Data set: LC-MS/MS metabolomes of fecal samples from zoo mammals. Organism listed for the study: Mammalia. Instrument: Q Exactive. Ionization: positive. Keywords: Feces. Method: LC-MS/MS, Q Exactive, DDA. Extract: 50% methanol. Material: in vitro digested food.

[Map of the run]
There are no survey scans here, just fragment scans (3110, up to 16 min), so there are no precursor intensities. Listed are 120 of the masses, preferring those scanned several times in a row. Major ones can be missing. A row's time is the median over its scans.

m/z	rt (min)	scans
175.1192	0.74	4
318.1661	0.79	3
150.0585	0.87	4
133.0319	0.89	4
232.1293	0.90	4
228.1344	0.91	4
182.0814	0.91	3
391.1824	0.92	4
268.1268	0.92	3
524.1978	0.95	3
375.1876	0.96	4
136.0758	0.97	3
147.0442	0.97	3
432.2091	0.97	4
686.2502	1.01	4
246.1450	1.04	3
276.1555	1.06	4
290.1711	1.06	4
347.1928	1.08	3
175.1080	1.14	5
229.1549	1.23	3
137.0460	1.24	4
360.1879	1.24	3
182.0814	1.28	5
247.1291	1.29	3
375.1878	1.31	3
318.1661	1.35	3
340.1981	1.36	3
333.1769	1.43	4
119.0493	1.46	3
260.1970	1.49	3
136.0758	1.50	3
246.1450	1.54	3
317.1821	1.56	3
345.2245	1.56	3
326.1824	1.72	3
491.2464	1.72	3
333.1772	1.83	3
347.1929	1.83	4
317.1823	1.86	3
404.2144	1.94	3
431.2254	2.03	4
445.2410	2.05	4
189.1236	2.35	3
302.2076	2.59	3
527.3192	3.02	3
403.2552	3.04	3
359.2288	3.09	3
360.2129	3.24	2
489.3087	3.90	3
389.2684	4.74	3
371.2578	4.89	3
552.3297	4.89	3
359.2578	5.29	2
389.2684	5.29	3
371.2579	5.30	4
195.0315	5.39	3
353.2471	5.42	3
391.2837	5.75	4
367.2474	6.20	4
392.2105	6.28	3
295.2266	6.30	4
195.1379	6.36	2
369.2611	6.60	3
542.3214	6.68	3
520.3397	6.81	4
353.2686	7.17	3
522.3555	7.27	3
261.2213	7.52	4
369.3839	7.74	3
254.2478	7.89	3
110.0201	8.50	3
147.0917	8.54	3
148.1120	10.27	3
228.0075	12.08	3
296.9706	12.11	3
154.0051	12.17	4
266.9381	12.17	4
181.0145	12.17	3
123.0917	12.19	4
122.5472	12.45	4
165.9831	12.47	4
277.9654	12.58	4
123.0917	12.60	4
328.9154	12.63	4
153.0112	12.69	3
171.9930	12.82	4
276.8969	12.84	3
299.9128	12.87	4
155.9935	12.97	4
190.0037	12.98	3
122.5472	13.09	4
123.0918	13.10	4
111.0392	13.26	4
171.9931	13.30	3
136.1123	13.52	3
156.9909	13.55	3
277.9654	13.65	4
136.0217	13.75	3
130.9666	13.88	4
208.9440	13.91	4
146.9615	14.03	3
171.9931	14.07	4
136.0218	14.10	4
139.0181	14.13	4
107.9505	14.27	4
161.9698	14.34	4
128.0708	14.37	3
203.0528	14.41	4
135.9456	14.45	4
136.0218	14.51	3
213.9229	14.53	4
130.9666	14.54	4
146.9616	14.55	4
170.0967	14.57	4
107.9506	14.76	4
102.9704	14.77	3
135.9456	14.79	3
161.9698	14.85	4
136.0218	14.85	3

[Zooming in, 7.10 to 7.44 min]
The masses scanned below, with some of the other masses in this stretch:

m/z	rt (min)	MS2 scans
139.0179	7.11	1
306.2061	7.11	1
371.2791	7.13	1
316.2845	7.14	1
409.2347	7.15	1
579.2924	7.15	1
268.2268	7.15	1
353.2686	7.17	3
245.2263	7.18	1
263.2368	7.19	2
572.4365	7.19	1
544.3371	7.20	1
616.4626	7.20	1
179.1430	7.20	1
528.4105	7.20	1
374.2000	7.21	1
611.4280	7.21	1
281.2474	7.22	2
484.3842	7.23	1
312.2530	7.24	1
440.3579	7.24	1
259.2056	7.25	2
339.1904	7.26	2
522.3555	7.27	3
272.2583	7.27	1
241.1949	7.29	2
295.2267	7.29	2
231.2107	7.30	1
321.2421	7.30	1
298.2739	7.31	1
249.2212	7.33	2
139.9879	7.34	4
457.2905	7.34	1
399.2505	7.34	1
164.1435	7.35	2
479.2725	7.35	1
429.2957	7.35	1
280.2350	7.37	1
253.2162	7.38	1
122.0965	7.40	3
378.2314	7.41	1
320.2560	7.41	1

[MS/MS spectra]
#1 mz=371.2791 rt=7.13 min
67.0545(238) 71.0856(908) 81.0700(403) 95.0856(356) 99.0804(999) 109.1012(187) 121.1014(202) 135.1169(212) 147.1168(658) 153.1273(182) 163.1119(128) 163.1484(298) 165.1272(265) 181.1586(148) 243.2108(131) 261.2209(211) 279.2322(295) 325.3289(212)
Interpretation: Tentatively the lipid MG 18:2;O (C21H38O5, [M+H]+).
Peaks: 67.0545 = C5H7+ | 71.0856 = C5H11+ | 81.0700 = C6H9+ | 95.0856 = C7H11+ | 99.0804 = C6H11O+ | 109.1012 = C8H13+ | 121.1014 = C9H13+ | 135.1169 = C10H15+ | 147.1168 = C11H15+ | 153.1273 = C10H17O+ | 163.1119 = C11H15O+ | 163.1484 = C12H19+ | 165.1272 = C11H17O+ | 181.1586 = C12H21O+ | 243.2108 = C18H27+ | 261.2209 = C18H29O+ | 279.2322 = C18H31O2+ (loss of C3H8O3)

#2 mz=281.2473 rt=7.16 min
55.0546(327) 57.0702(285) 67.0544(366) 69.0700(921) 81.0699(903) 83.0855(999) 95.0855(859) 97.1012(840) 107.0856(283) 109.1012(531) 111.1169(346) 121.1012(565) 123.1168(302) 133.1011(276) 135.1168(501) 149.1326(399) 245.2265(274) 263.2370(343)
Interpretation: The ion is C18H33O2+. Likely class: Fatty Acyls.
Peaks: 55.0546 = C4H7+ | 57.0702 = C4H9+ | 67.0544 = C5H7+ | 69.0700 = C5H9+ | 81.0699 = C6H9+ | 83.0855 = C6H11+ | 95.0855 = C7H11+ | 97.1012 = C7H13+ | 107.0856 = C8H11+ | 109.1012 = C8H13+ | 111.1169 = C8H15+ | 121.1012 = C9H13+ | 123.1168 = C9H15+ | 133.1011 = C10H13+ | 135.1168 = C10H15+ | 149.1326 = C11H17+ | 245.2265 = C18H29+ (loss of 2 H2O) | 263.2370 = C18H31O+ (loss of H2O)

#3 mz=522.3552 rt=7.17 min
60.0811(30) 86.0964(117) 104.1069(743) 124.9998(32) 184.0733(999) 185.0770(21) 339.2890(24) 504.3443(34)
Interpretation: Level 3: LPC 18:1 | C26H52NO7P | [M+H]+.
Peaks: 86.0964 = C5H12N+ | 104.1069 = C5H14NO+ | 184.0733 = C5H15NO4P+

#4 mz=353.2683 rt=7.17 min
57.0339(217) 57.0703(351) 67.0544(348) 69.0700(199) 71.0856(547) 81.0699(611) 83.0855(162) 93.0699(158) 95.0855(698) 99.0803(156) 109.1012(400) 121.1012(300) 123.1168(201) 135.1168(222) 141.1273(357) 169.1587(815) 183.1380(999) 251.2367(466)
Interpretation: Appears at about the same time as scan 1, and the two masses fit one molecule, C21H38O5, as [M+H]+ there and [M+H-H2O]+ here. That would make the ion C21H37O4+.
Peaks: 57.0339 = C3H5O+ | 57.0703 = C4H9+ | 67.0544 = C5H7+ | 69.0700 = C5H9+ | 71.0856 = C5H11+ | 81.0699 = C6H9+ | 83.0855 = C6H11+ | 93.0699 = C7H9+ | 95.0855 = C7H11+ | 99.0803 = C6H11O+ | 109.1012 = C8H13+ | 121.1012 = C9H13+ | 123.1168 = C9H15+ | 135.1168 = C10H15+ | 141.1273 = C9H17O+ | 169.1587 = C11H21O+ | 183.1380 = C11H19O2+ | 251.2367 = C17H31O+

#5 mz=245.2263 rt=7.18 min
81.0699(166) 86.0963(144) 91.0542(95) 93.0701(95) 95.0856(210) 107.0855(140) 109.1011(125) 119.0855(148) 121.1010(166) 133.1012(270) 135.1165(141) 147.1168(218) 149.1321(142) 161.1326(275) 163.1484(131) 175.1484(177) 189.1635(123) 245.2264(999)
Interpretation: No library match. No formula scored well. Losses from the precursor: C4H8 to 189.1635. By mass alone: 163.1484 C12H19+, 161.1326 C12H17+, 149.1321 C11H17+, 147.1168 C11H15+, 135.1165 C10H15+, 133.1012 C10H13+, 121.1010 C9H13+, 119.0855 C9H11+, 109.1011 C8H13+, 107.0855 C8H11+, 95.0856 C7H11+, 93.0701 C7H9+, 91.0542 C7H7+, 81.0699 C6H9+.

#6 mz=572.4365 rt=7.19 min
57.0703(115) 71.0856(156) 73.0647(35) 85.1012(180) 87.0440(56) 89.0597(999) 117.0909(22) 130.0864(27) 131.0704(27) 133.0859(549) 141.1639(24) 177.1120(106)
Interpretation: [M+NH4]+ of C28H58O10; a weak lead is CCCCCCCCCCOCCOCCOCCOCCOCCOCCOCCOCCOCCO or something close to it. Likely class: Organooxygen compounds.
Peaks: 57.0703 = C4H9+ | 71.0856 = C5H11+ | 85.1012 = C6H13+ | 87.0440 = C4H7O2+ | 89.0597 = C4H9O2+ | 133.0859 = C6H13O3+ | 177.1120 = C8H17O4+

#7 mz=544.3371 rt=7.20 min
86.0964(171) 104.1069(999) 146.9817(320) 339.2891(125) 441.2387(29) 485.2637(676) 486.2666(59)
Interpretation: Comes out with scan 3, and together they fit one molecule, C26H52NO7P, as [M+H]+ there and [M+Na]+ here. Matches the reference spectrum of LPC 18:1: C26H52NO7P, ion [M+Na]+. (lysophosphatidylcholine).
Peaks: 86.0964 = C5H12N+ | 104.1069 = C5H14NO+ | 146.9817 = C2H5NaO4P+ | 339.2891 = C21H39O3+ | 441.2387 = C21H39NaO6P+ | 485.2637 = C23H43NaO7P+ (loss of C3H9N)

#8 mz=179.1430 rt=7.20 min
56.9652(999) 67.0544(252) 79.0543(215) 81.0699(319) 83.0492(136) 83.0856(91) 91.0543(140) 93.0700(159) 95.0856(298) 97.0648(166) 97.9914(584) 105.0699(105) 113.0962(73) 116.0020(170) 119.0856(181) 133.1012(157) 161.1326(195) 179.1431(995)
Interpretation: The ion is C12H19O+.
Peaks: 67.0544 = C5H7+ | 79.0543 = C6H7+ | 81.0699 = C6H9+ (loss of C6H10O) | 83.0492 = C5H7O+ (loss of C7H12) | 83.0856 = C6H11+ (loss of C6H8O) | 91.0543 = C7H7+ (loss of C5H12O) | 93.0700 = C7H9+ (loss of C5H10O) | 95.0856 = C7H11+ (loss of C5H8O) | 97.0648 = C6H9O+ (loss of C6H10) | 105.0699 = C8H9+ (loss of C4H10O) | 113.0962 = C7H13O+ (loss of C5H6) | 119.0856 = C9H11+ (loss of C3H8O) | 133.1012 = C10H13+ (loss of C2H6O) | 161.1326 = C12H17+ (loss of H2O) | 179.1431 = C12H19O+ precursor
Ranked candidates for C12H18O [M+H]+: 2-cyclohexylidenecyclohexan-1-one, O=C1CCCCC1=C1CCCCC1 0.39 | dodeca-2,4,6-trienal, CCCCCC=CC=CC=CC=O 0.05 | none of these 0.56

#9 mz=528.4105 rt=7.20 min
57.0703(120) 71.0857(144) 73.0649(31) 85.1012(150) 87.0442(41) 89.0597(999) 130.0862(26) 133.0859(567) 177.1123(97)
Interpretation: [M+NH4]+ of C26H54O9; probably CCCCCCCCCCOCCOCCOCCOCCOCCOCCOCCOCCO or a near isomer. Likely class: Organooxygen compounds.
Peaks: 57.0703 = C4H9+ | 71.0857 = C5H11+ | 85.1012 = C6H13+ | 87.0442 = C4H7O2+ | 89.0597 = C4H9O2+ | 133.0859 = C6H13O3+ | 177.1123 = C8H17O4+

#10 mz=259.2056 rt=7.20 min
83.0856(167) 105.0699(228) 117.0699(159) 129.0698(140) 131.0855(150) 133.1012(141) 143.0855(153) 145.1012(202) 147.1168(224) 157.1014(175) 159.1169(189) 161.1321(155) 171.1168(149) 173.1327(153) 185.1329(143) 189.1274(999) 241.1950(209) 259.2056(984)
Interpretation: The ion is C18H27O+.
Peaks: 83.0856 = C6H11+ | 105.0699 = C8H9+ | 117.0699 = C9H9+ | 129.0698 = C10H9+ | 131.0855 = C10H11+ | 133.1012 = C10H13+ | 143.0855 = C11H11+ | 145.1012 = C11H13+ | 147.1168 = C11H15+ | 157.1014 = C12H13+ | 159.1169 = C12H15+ | 161.1321 = C12H17+ (loss of C6H10O) | 171.1168 = C13H15+ (loss of C5H12O) | 173.1327 = C13H17+ (loss of C5H10O) | 185.1329 = C14H17+ (loss of C4H10O) | 189.1274 = C13H17O+ (loss of C5H10) | 241.1950 = C18H25+ (loss of H2O) | 259.2056 = C18H27O+ precursor

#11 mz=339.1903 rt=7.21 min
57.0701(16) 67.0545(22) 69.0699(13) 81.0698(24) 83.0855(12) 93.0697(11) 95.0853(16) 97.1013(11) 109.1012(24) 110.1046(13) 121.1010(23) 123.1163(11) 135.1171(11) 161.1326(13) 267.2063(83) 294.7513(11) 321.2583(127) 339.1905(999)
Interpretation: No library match. No formula scored well. By mass alone: 161.1326 C12H17+, 135.1171 C10H15+, 123.1163 C9H15+, 121.1010 C9H13+, 109.1012 C8H13+, 97.1013 C7H13+, 95.0853 C7H11+, 93.0697 C7H9+, 83.0855 C6H11+, 81.0698 C6H9+, 69.0699 C5H9+, 67.0545 C5H7+, 57.0701 C4H9+.

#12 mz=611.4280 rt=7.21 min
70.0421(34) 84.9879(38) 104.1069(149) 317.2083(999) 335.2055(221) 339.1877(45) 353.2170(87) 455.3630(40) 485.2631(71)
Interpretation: Tentatively the lipid FA 18:3;O (C18H30O3, [2M+Na]+). This ion alone may not settle the call.
Peaks: 317.2083 = C18H30NaO3+

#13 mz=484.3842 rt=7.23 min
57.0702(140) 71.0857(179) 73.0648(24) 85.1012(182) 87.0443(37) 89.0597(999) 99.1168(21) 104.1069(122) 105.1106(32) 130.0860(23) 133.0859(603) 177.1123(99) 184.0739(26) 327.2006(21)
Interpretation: [M+NH4]+ of C24H50O8; a weak lead is CCCCCCCCCCOCCOCCOCCOCCOCCOCCOCCO or something close to it. Likely class: Organooxygen compounds.
Peaks: 57.0702 = C4H9+ | 71.0857 = C5H11+ | 85.1012 = C6H13+ | 89.0597 = C4H9O2+ | 133.0859 = C6H13O3+ | 177.1123 = C8H17O4+

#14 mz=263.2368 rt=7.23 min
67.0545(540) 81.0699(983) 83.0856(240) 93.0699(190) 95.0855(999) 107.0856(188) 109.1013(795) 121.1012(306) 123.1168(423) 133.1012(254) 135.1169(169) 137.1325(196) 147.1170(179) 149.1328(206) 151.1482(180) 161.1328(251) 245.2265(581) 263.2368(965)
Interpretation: The ion is C18H31O+. Likely class: Fatty Acyls.
Peaks: 67.0545 = C5H7+ | 81.0699 = C6H9+ | 83.0856 = C6H11+ | 93.0699 = C7H9+ | 95.0855 = C7H11+ | 107.0856 = C8H11+ | 109.1013 = C8H13+ | 121.1012 = C9H13+ | 123.1168 = C9H15+ | 133.1012 = C10H13+ | 135.1169 = C10H15+ | 137.1325 = C10H17+ | 147.1170 = C11H15+ | 149.1328 = C11H17+ | 151.1482 = C11H19+ | 161.1328 = C12H17+ | 245.2265 = C18H29+ (loss of H2O) | 263.2368 = C18H31O+ precursor

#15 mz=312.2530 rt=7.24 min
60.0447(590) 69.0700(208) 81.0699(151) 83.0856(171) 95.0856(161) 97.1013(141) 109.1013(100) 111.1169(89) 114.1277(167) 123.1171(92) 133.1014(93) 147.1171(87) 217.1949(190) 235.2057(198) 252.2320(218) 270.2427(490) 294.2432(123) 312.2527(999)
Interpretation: Comes out with scan 12, and together they fit one molecule, C18H30O3, as [2M+Na]+ there and [M+NH4]+ here. So this ion is probably C18H34NO3+.
Peaks: 60.0447 = C2H6NO+ | 69.0700 = C5H9+ | 81.0699 = C6H9+ | 83.0856 = C6H11+ | 95.0856 = C7H11+ | 97.1013 = C7H13+ | 109.1013 = C8H13+ | 111.1169 = C8H15+ | 114.1277 = C7H16N+ | 123.1171 = C9H15+ | 133.1014 = C10H13+ | 147.1171 = C11H15+ | 217.1949 = C16H25+ | 235.2057 = C16H27O+ (loss of C2H7NO2) | 252.2320 = C16H30NO+ (loss of C2H4O2) | 270.2427 = C16H32NO2+ (loss of C2H2O) | 294.2432 = C18H32NO2+ (loss of H2O) | 312.2527 = C18H34NO3+ precursor

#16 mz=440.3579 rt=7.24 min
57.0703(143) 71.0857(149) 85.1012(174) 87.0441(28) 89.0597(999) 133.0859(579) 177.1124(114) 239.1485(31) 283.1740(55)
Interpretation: [M+NH4]+ of C22H46O7; a weak lead is CCCCCCCCCCOCCOCCOCCOCCOCCOCCO or something close to it. Likely class: Organooxygen compounds.
Peaks: 57.0703 = C4H9+ | 71.0857 = C5H11+ | 85.1012 = C6H13+ | 89.0597 = C4H9O2+ | 133.0859 = C6H13O3+ | 177.1124 = C8H17O4+

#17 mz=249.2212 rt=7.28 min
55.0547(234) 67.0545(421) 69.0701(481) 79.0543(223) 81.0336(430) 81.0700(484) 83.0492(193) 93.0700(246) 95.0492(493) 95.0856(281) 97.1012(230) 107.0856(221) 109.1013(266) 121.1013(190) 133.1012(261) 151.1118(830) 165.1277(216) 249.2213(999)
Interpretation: The ion is C17H29O+.
Peaks: 55.0547 = C4H7+ | 67.0545 = C5H7+ | 69.0701 = C5H9+ | 79.0543 = C6H7+ | 81.0336 = C5H5O+ | 81.0700 = C6H9+ | 83.0492 = C5H7O+ | 93.0700 = C7H9+ | 95.0492 = C6H7O+ | 95.0856 = C7H11+ | 97.1012 = C7H13+ | 107.0856 = C8H11+ | 109.1013 = C8H13+ | 121.1013 = C9H13+ | 133.1012 = C10H13+ | 151.1118 = C10H15O+ (loss of C7H14) | 165.1277 = C11H17O+ (loss of C6H12) | 249.2213 = C17H29O+ precursor

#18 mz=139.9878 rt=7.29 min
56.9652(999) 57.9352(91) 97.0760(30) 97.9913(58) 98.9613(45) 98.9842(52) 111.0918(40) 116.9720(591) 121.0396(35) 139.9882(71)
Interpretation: Reads as inorganic or metal-containing ion.

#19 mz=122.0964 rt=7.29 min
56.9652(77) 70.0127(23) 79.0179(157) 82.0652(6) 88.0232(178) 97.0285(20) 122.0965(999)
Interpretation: Best ion formula, uncertain: C8H12N+. The call may need more than this one scan.

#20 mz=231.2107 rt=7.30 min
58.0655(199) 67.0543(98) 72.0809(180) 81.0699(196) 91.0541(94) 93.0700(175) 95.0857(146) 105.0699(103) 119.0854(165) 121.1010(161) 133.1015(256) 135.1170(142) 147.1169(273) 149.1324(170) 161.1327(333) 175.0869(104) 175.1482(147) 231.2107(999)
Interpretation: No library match. No formula scored well. Losses from the precursor: C4H8 to 175.1482. By mass alone: 161.1327 C12H17+, 149.1324 C11H17+, 147.1169 C11H15+, 135.1170 C10H15+, 133.1015 C10H13+, 121.1010 C9H13+, 119.0854 C9H11+, 105.0699 C8H9+, 95.0857 C7H11+, 93.0700 C7H9+, 91.0541 C7H7+, 81.0699 C6H9+, 67.0543 C5H7+.

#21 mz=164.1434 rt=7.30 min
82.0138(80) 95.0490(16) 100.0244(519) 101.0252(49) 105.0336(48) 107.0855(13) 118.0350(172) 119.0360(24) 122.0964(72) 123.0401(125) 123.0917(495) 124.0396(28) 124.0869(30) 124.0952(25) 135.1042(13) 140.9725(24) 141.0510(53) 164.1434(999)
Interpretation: Best ion formula, uncertain: C11H18N+. The call may need more than this one scan. Some main peaks are unassigned, so the spectrum may be mixed.

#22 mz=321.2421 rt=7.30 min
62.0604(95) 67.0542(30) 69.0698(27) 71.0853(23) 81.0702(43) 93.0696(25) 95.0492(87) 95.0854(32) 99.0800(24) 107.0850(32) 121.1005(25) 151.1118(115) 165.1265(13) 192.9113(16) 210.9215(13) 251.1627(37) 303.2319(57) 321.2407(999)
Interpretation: Likely formula C20H32O3 ([M+H]+, ion C20H33O3+).
Peaks: 67.0542 = C5H7+ | 69.0698 = C5H9+ | 71.0853 = C5H11+ | 81.0702 = C6H9+ | 93.0696 = C7H9+ | 95.0492 = C6H7O+ | 95.0854 = C7H11+ | 99.0800 = C6H11O+ | 107.0850 = C8H11+ | 121.1005 = C9H13+ | 151.1118 = C10H15O+ | 165.1265 = C11H17O+ | 303.2319 = C20H31O2+ (loss of H2O) | 321.2407 = C20H33O3+ precursor

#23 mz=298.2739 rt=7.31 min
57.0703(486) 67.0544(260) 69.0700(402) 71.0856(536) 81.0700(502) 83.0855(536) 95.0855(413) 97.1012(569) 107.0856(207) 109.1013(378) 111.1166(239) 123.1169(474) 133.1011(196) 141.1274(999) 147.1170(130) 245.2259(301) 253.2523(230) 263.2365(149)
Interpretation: The ion is C18H36NO2+. Likely class: Fatty Acyls.
Peaks: 57.0703 = C4H9+ | 67.0544 = C5H7+ | 69.0700 = C5H9+ | 71.0856 = C5H11+ | 81.0700 = C6H9+ | 83.0855 = C6H11+ | 95.0855 = C7H11+ | 97.1012 = C7H13+ | 107.0856 = C8H11+ | 109.1013 = C8H13+ | 111.1166 = C8H15+ | 123.1169 = C9H15+ | 133.1011 = C10H13+ | 141.1274 = C9H17O+ | 147.1170 = C11H15+ | 245.2259 = C18H29+ (loss of 2 H2O + NH3) | 253.2523 = C17H33O+ (loss of CH3NO) | 263.2365 = C18H31O+ (loss of H2O + NH3)

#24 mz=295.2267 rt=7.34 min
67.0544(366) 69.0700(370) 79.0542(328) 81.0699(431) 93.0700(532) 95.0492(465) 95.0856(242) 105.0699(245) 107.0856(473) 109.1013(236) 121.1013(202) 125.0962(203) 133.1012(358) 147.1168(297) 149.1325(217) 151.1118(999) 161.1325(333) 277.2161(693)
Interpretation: Comes out with scan 12, and together they fit one molecule, C18H30O3, as [2M+Na]+ there and [M+H]+ here. The ion is then C18H31O3+.
Peaks: 67.0544 = C5H7+ | 69.0700 = C5H9+ | 79.0542 = C6H7+ | 81.0699 = C6H9+ | 93.0700 = C7H9+ | 95.0492 = C6H7O+ | 95.0856 = C7H11+ | 105.0699 = C8H9+ | 107.0856 = C8H11+ | 109.1013 = C8H13+ | 121.1013 = C9H13+ | 125.0962 = C8H13O+ | 133.1012 = C10H13+ | 147.1168 = C11H15+ | 149.1325 = C11H17+ | 151.1118 = C10H15O+ | 161.1325 = C12H17+ | 277.2161 = C18H29O2+ (loss of H2O)

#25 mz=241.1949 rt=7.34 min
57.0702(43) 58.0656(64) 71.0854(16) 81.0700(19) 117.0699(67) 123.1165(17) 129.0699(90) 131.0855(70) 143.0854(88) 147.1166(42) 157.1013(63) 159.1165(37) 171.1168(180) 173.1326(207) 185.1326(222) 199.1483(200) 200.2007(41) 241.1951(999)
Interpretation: The ion is C18H25+.
Peaks: 57.0702 = C4H9+ | 71.0854 = C5H11+ | 81.0700 = C6H9+ | 117.0699 = C9H9+ | 123.1165 = C9H15+ | 129.0699 = C10H9+ | 131.0855 = C10H11+ | 143.0854 = C11H11+ (loss of C7H14) | 147.1166 = C11H15+ (loss of C7H10) | 157.1013 = C12H13+ (loss of C6H12) | 159.1165 = C12H15+ (loss of C6H10) | 171.1168 = C13H15+ (loss of C5H10) | 173.1326 = C13H17+ (loss of C5H8) | 185.1326 = C14H17+ (loss of C4H8) | 199.1483 = C15H19+ (loss of C3H6) | 241.1951 = C18H25+ precursor

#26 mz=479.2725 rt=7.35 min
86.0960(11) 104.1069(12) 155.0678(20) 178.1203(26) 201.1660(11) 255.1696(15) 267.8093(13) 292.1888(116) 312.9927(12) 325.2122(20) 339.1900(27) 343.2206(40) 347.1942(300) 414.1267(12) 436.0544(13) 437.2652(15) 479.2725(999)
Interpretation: Likely formula C23H40N2O7 ([M+Na]+, ion C23H40N2NaO7+).
Peaks: 104.1069 = C5H14NO+ | 155.0678 = C6H12NaO3+ | 178.1203 = C9H17NNaO+ | 255.1696 = C13H23N2O3+ | 292.1888 = C15H27NNaO3+ | 325.2122 = C17H29N2O4+ | 339.1900 = C15H28N2NaO5+ | 343.2206 = C15H32N2NaO5+ | 347.1942 = C17H28N2NaO4+ | 437.2652 = C23H37N2O6+ | 479.2725 = C23H40N2NaO7+ precursor

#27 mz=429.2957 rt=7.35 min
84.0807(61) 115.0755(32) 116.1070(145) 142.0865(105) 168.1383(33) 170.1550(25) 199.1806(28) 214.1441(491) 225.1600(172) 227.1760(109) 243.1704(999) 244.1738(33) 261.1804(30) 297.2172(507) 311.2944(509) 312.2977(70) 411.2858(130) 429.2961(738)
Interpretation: Likely formula C22H40N2O6 ([M+H]+, ion C22H41N2O6+).
Peaks: 84.0807 = C5H10N+ | 116.1070 = C6H14NO+ | 142.0865 = C7H12NO2+ | 214.1441 = C11H20NO3+ | 225.1600 = C12H21N2O2+ | 227.1760 = C12H23N2O2+ | 243.1704 = C12H23N2O3+ | 297.2172 = C16H29N2O3+ | 311.2944 = C20H39O2+ | 411.2858 = C22H39N2O5+ (loss of H2O) | 429.2961 = C22H41N2O6+ precursor

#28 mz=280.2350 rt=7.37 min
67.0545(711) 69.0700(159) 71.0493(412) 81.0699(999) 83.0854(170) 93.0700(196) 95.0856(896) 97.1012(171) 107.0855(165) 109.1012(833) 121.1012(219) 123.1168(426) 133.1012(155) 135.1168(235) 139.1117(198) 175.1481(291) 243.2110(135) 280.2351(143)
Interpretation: The ion is C18H31O2+. Likely class: Fatty Acyls. The selected precursor is its M+1 isotope peak.

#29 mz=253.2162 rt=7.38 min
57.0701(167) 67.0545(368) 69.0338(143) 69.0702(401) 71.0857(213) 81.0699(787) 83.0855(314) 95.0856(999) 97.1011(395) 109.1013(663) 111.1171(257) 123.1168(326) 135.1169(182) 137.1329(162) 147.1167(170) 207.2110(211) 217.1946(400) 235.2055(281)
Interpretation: The ion is C16H29O2+.
Peaks: 57.0701 = C4H9+ | 67.0545 = C5H7+ | 69.0338 = C4H5O+ | 69.0702 = C5H9+ | 71.0857 = C5H11+ | 81.0699 = C6H9+ | 83.0855 = C6H11+ | 95.0856 = C7H11+ | 97.1011 = C7H13+ | 109.1013 = C8H13+ | 111.1171 = C8H15+ | 123.1168 = C9H15+ | 135.1169 = C10H15+ | 137.1329 = C10H17+ | 207.2110 = C15H27+ (loss of CH2O2) | 217.1946 = C16H25+ (loss of 2 H2O) | 235.2055 = C16H27O+ (loss of H2O)

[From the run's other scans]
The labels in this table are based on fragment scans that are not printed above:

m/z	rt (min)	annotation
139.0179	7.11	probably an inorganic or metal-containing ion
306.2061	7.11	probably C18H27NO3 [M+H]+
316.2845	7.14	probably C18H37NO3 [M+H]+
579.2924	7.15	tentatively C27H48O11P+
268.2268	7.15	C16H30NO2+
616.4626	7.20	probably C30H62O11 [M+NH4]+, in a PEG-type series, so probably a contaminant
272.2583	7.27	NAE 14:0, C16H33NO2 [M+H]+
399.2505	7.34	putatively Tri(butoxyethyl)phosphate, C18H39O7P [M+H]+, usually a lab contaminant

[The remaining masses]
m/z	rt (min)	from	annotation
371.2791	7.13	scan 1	tentatively MG 18:2;O, C21H38O5 [M+H]+
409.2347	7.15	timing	probably [M+K]+ of the molecule that gives 371.2791 (tentatively MG 18:2;O)
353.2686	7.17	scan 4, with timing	probably [M+H-H2O]+ of the molecule that gives 371.2791 (tentatively MG 18:2;O)
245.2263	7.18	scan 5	unlabelled
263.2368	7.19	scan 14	C18H31O+
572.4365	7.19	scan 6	tentatively CCCCCCCCCCOCCOCCOCCOCCOCCOCCOCCOCCOCCO or an isomer, C28H58O10 [M+NH4]+, usually a lab contaminant
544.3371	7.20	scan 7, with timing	probably [M+Na]+ of the molecule that gives 522.3555 (LPC 18:1)
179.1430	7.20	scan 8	C12H19O+
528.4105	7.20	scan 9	likely CCCCCCCCCCOCCOCCOCCOCCOCCOCCOCCOCCO or an isomer, C26H54O9 [M+NH4]+, usually a lab contaminant
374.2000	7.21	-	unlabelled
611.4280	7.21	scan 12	tentatively FA 18:3;O, C18H30O3 [2M+Na]+
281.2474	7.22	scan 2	C18H33O2+
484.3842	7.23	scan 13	tentatively CCCCCCCCCCOCCOCCOCCOCCOCCOCCOCCO or an isomer, C24H50O8 [M+NH4]+, usually a lab contaminant
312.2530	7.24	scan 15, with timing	probably [M+NH4]+ of the molecule that gives 611.4280 (tentatively FA 18:3;O)
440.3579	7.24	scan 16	tentatively CCCCCCCCCCOCCOCCOCCOCCOCCOCCO or an isomer, C22H46O7 [M+NH4]+, usually a lab contaminant
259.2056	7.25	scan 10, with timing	probably [M+H-2H2O]+ of the molecule that gives 611.4280 (tentatively FA 18:3;O)
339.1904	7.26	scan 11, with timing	probably [M+2Na-H]+ of the molecule that gives 611.4280 (tentatively FA 18:3;O)
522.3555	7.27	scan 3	LPC 18:1, C26H52NO7P [M+H]+
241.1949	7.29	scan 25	C18H25+
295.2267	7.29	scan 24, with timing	probably [M+H]+ of the molecule that gives 611.4280 (tentatively FA 18:3;O)
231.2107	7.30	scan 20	unlabelled
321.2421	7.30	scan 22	probably C20H32O3 [M+H]+
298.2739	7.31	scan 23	C18H36NO2+
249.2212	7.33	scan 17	C17H29O+
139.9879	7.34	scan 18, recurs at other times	probably an inorganic or metal-containing ion (perhaps background, or a peak's tail)
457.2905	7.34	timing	probably [M+H]+ of the molecule that gives 479.2725 (C23H40N2O7)
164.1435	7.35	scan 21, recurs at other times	tentatively C11H18N+ (the spectrum may be mixed) (perhaps background, or a peak's tail)
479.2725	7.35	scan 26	probably C23H40N2O7 [M+Na]+
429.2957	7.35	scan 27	probably C22H40N2O6 [M+H]+
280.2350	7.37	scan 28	perhaps an isotope peak of C18H31O2+
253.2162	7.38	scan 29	C16H29O2+
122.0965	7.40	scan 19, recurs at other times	tentatively C8H12N+ (perhaps background, or a peak's tail)
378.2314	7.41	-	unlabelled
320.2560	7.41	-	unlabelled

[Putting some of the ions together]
- At 7.13 min, 3 masses probably come from one molecule, tentatively MG 18:2;O (C21H38O5): 371.2791 [M+H]+, 409.2347 [M+K]+ and 353.2686 [M+H-H2O]+.
- At 7.21 min, 5 masses probably come from one molecule, tentatively FA 18:3;O (C18H30O3): 611.4280 [2M+Na]+, 295.2267 [M+H]+, 312.2530 [M+NH4]+, 259.2056 [M+H-2H2O]+ and 339.1904 [M+2Na-H]+.
- At 7.27 min, 2 masses probably come from one molecule, LPC 18:1 (C26H52NO7P): 522.3555 [M+H]+ and 544.3371 [M+Na]+.
- At 7.35 min, 2 masses probably come from one molecule, C23H40N2O7: 479.2725 [M+Na]+ and 457.2905 [M+H]+.